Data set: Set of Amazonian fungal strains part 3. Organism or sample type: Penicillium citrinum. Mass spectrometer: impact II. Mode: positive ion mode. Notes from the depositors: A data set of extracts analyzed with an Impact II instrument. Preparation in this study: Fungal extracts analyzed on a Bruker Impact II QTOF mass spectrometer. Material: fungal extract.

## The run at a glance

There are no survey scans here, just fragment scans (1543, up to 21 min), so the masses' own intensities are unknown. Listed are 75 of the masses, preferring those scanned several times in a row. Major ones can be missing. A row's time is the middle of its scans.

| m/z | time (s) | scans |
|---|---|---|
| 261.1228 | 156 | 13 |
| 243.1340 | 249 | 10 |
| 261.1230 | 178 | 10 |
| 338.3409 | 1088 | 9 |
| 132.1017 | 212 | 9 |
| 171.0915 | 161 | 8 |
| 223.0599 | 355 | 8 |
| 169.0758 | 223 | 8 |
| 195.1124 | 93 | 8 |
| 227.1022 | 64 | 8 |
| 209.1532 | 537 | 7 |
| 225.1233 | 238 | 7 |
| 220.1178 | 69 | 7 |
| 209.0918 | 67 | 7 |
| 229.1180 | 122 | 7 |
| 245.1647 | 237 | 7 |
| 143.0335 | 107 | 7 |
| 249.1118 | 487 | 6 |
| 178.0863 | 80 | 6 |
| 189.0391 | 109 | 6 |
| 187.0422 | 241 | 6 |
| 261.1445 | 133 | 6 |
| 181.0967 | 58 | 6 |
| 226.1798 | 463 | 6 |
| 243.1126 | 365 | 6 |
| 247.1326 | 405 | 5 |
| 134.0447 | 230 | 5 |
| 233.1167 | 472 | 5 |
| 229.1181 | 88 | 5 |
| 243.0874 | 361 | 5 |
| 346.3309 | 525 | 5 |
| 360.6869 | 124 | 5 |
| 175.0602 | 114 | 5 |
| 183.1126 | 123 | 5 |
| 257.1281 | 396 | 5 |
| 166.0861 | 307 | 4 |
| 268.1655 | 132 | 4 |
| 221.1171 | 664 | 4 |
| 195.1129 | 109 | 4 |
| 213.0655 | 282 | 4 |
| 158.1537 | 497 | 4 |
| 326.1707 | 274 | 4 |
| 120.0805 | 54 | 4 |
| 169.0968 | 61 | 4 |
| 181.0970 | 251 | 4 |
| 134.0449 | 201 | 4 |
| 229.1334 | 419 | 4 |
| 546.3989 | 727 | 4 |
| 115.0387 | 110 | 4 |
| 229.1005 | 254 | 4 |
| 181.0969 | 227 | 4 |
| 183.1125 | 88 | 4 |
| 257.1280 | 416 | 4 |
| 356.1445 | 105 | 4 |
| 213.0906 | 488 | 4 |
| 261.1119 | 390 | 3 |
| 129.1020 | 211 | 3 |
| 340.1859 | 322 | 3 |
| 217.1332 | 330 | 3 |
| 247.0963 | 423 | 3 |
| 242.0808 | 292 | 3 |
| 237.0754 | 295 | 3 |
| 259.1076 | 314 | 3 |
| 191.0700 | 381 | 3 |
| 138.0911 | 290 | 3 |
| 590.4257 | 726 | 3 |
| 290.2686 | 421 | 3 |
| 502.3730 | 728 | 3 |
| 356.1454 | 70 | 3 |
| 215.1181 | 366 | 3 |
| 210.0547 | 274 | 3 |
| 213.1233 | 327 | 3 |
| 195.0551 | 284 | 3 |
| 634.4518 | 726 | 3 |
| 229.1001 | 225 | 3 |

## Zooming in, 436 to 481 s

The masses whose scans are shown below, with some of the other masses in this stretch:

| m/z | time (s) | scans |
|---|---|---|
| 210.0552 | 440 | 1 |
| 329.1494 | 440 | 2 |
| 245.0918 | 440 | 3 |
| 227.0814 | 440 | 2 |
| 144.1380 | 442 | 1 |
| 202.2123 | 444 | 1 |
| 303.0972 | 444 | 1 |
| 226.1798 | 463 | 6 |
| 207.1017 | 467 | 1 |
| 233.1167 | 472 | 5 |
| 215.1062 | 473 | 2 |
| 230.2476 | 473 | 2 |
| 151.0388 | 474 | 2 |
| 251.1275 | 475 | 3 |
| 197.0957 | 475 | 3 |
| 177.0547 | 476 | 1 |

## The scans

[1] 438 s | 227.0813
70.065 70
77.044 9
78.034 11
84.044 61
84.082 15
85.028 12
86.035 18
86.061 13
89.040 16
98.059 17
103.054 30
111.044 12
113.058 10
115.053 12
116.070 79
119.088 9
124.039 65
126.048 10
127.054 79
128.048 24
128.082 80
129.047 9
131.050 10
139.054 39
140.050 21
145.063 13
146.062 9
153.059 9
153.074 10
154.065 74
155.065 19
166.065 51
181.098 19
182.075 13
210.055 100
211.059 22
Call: Best ion formula, uncertain: C13H11N2O2+.
Peaks: m/z 78.034 C5H4N+ | m/z 84.044 C4H6NO+ | m/z 85.028 C4H5O2+ | m/z 89.040 C7H5+ | m/z 103.054 C8H7+ | m/z 111.044 C6H7O2+ | m/z 124.039 C6H6NO2+ | m/z 127.054 C10H7+ | m/z 131.050 C9H7O+ (C4H4N2O lost) | m/z 139.054 C11H7+ (C2H4N2O2 lost) | m/z 140.050 C10H6N+ (C3H5NO2 lost) | m/z 154.065 C11H8N+ (C2H3NO2 lost) | m/z 166.065 C12H8N+ (CH3NO2 lost) | m/z 210.055 C13H8NO2+ (NH3 lost)

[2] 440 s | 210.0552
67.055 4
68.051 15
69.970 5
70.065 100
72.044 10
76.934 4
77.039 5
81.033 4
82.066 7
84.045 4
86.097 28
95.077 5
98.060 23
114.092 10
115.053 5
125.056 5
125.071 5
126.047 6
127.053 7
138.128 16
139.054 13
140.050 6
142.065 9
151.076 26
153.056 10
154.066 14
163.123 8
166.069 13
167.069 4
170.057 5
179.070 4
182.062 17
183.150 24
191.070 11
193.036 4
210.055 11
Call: The ion is C13H8NO2+. A better scan would help confirm this.

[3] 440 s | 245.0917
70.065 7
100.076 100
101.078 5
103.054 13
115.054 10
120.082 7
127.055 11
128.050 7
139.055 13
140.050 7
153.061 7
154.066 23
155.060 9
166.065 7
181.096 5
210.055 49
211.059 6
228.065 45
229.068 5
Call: Best ion formula, uncertain: C13H13N2O3+.
Peaks: m/z 70.065 C4H8N+ | m/z 103.054 C8H7+ | m/z 115.054 C9H7+ | m/z 127.055 C10H7+ | m/z 128.050 C9H6N+ | m/z 139.055 C11H7+ | m/z 140.050 C10H6N+ | m/z 154.066 C11H8N+ (C2H5NO3 lost) | m/z 155.060 C10H7N2+ (C3H6O3 lost) | m/z 166.065 C12H8N+ (CH5NO3 lost) | m/z 210.055 C13H8NO2+ (H2O + NH3 lost) | m/z 228.065 C13H10NO3+ (NH3 lost)

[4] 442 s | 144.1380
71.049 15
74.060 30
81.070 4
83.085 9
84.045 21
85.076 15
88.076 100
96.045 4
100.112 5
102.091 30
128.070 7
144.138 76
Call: Likely formula C8H17NO ([M+H]+, ion C8H18NO+).
Possible structures for C8H17NO [M+H]+ (probability): 6-methylheptanamide, CC(C)CCCCC(N)=O: 10% | Octanamide, CCCCCCCC(N)=O: 6% | other: 84%
Peaks: m/z 71.049 C4H7O+ (C4H11N lost) | m/z 74.060 C3H8NO+ (C5H10 lost) | m/z 81.070 C6H9+ | m/z 83.085 C6H11+ (C2H7NO lost) | m/z 88.076 C4H10NO+ (C4H8 lost) | m/z 100.112 C6H14N+ (C2H4O lost) | m/z 102.091 C5H12NO+ (C3H6 lost) | m/z 144.138 precursor

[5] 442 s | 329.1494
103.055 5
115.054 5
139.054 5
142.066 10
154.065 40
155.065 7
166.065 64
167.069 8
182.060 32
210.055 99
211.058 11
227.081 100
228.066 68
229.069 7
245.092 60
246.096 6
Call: Level 2: C18H20N2O4 | [M+H]+ | CC(C)CC(=O)n1cc(C(N)=O)c(=O)cc1C(O)c1ccccc1.
Peaks: m/z 115.054 C9H7+ | m/z 139.054 C11H7+ | m/z 142.066 C10H8N+ | m/z 154.065 C11H8N+ | m/z 166.065 C12H8N+ | m/z 182.060 C12H8NO+ | m/z 210.055 C13H8NO2+ | m/z 227.081 C13H11N2O2+ | m/z 228.066 C13H10NO3+ | m/z 245.092 C13H13N2O3+ (C5H8O lost)

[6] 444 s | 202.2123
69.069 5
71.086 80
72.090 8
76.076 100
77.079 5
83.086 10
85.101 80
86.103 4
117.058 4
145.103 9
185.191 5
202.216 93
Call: No confident match or formula.

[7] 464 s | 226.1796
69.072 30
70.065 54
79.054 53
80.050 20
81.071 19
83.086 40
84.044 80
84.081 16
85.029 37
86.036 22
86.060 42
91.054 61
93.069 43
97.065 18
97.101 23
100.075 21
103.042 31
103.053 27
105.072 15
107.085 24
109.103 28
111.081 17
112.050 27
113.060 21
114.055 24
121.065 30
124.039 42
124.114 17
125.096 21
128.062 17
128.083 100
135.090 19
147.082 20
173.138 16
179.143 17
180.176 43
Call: Likely formula C13H23NO2 ([M+H]+, ion C13H24NO2+).
Peaks: m/z 70.065 C4H8N+ | m/z 79.054 C6H7+ | m/z 80.050 C5H6N+ | m/z 81.071 C6H9+ | m/z 83.086 C6H11+ | m/z 84.044 C4H6NO+ | m/z 84.081 C5H10N+ | m/z 85.029 C4H5O2+ | m/z 86.060 C4H8NO+ | m/z 91.054 C7H7+ | m/z 97.065 C6H9O+ | m/z 97.101 C7H13+ | m/z 100.075 C5H10NO+ | m/z 107.085 C8H11+ | m/z 111.081 C7H11O+ | m/z 113.060 C6H9O2+ | m/z 114.055 C5H8NO2+ | m/z 121.065 C8H9O+ | m/z 125.096 C8H13O+ | m/z 179.143 C12H19O+ (CH5NO lost) | m/z 180.176 C12H22N+ (CH2O2 lost)

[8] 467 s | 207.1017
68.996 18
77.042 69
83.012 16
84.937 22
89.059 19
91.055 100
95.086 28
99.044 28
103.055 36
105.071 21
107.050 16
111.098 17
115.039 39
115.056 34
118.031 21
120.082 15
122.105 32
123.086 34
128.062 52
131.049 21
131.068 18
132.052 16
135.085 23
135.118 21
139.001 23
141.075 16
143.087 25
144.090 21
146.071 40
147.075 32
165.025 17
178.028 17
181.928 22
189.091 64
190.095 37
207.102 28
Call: Precursor loses H2O to 189.091, CH2O2 + H2O to 143.087. Small ions: 146.071 C8H8N3+, 143.087 C11H11+, 115.039 C5H7O3+, 107.050 C7H7O+, 103.055 C8H7+, 95.086 C7H11+, 91.055 C7H7+, 89.059 C4H9O2+, 83.012 C4H3O2+.

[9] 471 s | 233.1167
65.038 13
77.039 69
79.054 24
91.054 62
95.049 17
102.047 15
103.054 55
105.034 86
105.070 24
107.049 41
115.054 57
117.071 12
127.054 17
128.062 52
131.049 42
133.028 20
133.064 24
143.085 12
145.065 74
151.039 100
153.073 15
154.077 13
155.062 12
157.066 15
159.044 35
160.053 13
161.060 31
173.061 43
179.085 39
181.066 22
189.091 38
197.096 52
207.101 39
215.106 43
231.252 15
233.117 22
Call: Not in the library, but it fragments like 8-hydroxy-3-(4-hydroxypentyl)-3,4-dihydroisochromen-1-one (CC(O)CCCC1Cc2cccc(O)c2C(=O)O1) offset by -18.0106 = -H2O. Ion formula C14H17O3+. The scaffold is a hypothesis.
Peaks: m/z 77.039 C6H5+ | m/z 79.054 C6H7+ | m/z 95.049 C6H7O+ | m/z 103.054 C8H7+ | m/z 105.034 C7H5O+ | m/z 105.070 C8H9+ | m/z 107.049 C7H7O+ | m/z 115.054 C9H7+ | m/z 127.054 C10H7+ | m/z 128.062 C10H8+• | m/z 131.049 C9H7O+ | m/z 133.028 C8H5O2+ | m/z 133.064 C9H9O+ | m/z 145.065 C10H9O+ (C4H8O2 lost) | m/z 151.039 C8H7O3+ (C6H10 lost) | m/z 157.066 C11H9O+ (C3H8O2 lost) | m/z 159.044 C10H7O2+ (C4H10O lost) | m/z 161.060 C10H9O2+ (C4H8O lost) | m/z 173.061 C11H9O2+ (C3H8O lost) | m/z 179.085 C14H11+ (3 H2O lost) | m/z 181.066 C13H9O+ | m/z 197.096 C14H13O+ (2 H2O lost) | m/z 215.106 C14H15O2+ (H2O lost) | m/z 233.117 precursor

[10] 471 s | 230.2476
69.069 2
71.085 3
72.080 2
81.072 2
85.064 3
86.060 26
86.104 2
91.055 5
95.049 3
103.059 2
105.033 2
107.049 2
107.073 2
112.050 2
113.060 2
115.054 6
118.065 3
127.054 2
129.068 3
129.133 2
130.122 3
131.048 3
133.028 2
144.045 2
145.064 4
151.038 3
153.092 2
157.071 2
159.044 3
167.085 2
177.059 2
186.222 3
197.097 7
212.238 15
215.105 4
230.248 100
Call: Best ion formula, uncertain: C14H32NO+.

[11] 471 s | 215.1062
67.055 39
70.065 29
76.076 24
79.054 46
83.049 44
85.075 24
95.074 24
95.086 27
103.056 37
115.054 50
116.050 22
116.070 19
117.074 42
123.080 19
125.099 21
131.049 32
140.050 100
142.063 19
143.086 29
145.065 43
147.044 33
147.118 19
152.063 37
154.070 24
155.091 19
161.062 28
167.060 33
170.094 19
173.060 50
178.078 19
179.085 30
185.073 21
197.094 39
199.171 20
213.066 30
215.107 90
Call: Precursor loses 2 H2O to 179.085, C3H6 to 173.060, C5H8 to 147.044. Small ions: 147.118 C11H15+, 143.086 C11H11+, 115.054 C9H7+, 95.086 C7H11+, 85.075 C4H9N2+, 79.054 C6H7+, 76.076 C3H10NO+, 70.065 C4H8N+, 67.055 C5H7+.

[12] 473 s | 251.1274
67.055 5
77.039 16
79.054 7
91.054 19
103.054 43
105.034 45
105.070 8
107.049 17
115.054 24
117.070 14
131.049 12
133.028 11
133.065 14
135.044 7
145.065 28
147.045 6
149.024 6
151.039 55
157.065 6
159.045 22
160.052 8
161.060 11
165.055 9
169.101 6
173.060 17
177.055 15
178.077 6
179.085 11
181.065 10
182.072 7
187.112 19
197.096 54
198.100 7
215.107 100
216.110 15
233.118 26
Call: Likely formula C14H18O4 ([M+H]+, ion C14H19O4+).
Possible structures for C14H18O4 [M+H]+ (probability): 8-hydroxy-3-(4-hydroxypentyl)-3,4-dihydroisochromen-1-one, CC(O)CCCC1Cc2cccc(O)c2C(=O)O1: 17% | other: 83%
Peaks: m/z 67.055 C5H7+ | m/z 77.039 C6H5+ | m/z 79.054 C6H7+ | m/z 91.054 C7H7+ | m/z 103.054 C8H7+ | m/z 105.034 C7H5O+ | m/z 105.070 C8H9+ | m/z 107.049 C7H7O+ | m/z 115.054 C9H7+ | m/z 117.070 C9H9+ | m/z 131.049 C9H7O+ | m/z 133.028 C8H5O2+ | m/z 133.065 C9H9O+ | m/z 135.044 C8H7O2+ | m/z 145.065 C10H9O+ | m/z 147.045 C9H7O2+ | m/z 149.024 C8H5O3+ | m/z 151.039 C8H7O3+ | m/z 157.065 C11H9O+ | m/z 161.060 C10H9O2+ (C4H10O2 lost) | m/z 165.055 C9H9O3+ (C5H10O lost) | m/z 169.101 C13H13+ | m/z 173.060 C11H9O2+ | m/z 177.055 C10H9O3+ (C4H10O lost) | m/z 179.085 C14H11+ | m/z 181.065 C13H9O+ | m/z 187.112 C13H15O+ (CH2O2 + H2O lost) | m/z 197.096 C14H13O+ (3 H2O lost) | m/z 215.107 C14H15O2+ (2 H2O lost) | m/z 233.118 C14H17O3+ (H2O lost)

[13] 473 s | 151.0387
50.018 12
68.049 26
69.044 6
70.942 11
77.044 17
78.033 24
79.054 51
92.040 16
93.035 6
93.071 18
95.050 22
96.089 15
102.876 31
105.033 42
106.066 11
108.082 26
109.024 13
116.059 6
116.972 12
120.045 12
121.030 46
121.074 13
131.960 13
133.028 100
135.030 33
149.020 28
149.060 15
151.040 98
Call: Likely formula C8H6O3 ([M+H]+, ion C8H7O3+).

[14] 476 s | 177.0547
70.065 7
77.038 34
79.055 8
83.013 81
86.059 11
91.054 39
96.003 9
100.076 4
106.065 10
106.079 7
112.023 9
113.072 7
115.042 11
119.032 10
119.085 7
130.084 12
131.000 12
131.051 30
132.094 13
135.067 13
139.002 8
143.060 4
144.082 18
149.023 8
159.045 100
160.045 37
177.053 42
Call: Likely formula C10H8O3 ([M+H]+, ion C10H9O3+).
Peaks: m/z 77.038 C6H5+ | m/z 79.055 C6H7+ (C4H2O3 lost) | m/z 83.013 C4H3O2+ (C6H6O lost) | m/z 91.054 C7H7+ (C3H2O3 lost) | m/z 149.023 C8H5O3+ (C2H4 lost) | m/z 159.045 C10H7O2+ (H2O lost) | m/z 177.053 precursor

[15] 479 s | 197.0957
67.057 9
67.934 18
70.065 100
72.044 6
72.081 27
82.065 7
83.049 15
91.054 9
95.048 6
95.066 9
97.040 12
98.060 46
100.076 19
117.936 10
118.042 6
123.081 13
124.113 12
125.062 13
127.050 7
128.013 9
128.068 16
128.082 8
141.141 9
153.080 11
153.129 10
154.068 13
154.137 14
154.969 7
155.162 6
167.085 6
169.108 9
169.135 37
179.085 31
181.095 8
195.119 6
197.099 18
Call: Precursor loses H2O to 179.085. Small ions: 124.113 C8H14N+, 123.081 C8H11O+, 91.054 C7H7+, 72.081 C4H10N+.

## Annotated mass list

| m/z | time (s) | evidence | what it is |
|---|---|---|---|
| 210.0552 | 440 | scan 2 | probably C13H8NO2+ |
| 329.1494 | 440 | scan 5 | putatively CC(C)CC(=O)n1cc(C(N)=O)c(=O)cc1C(O)c1ccccc1, C18H20N2O4 [M+H]+ |
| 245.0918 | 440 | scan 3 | tentatively C13H13N2O3+ |
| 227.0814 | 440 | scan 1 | tentatively C13H11N2O2+ |
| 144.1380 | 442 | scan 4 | probably C8H17NO [M+H]+ |
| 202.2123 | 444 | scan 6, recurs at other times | not assigned (perhaps background, or a peak's tail) |
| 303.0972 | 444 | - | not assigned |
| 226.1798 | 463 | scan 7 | probably C13H23NO2 [M+H]+ |
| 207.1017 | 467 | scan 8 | not assigned |
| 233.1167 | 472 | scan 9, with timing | probably [M+H-H2O]+ of the molecule that gives 251.1275 (C14H18O4) |
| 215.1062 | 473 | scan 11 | not assigned |
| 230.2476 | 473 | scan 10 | tentatively C14H32NO+ |
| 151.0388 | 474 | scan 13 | probably C8H6O3 [M+H]+ |
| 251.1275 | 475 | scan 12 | probably C14H18O4 [M+H]+ |
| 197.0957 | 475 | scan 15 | not assigned |
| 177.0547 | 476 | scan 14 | probably C10H8O3 [M+H]+ |

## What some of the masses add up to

- At 475 s, 2 masses probably come from one molecule, C14H18O4: 251.1275 [M+H]+ and 233.1167 [M+H-H2O]+.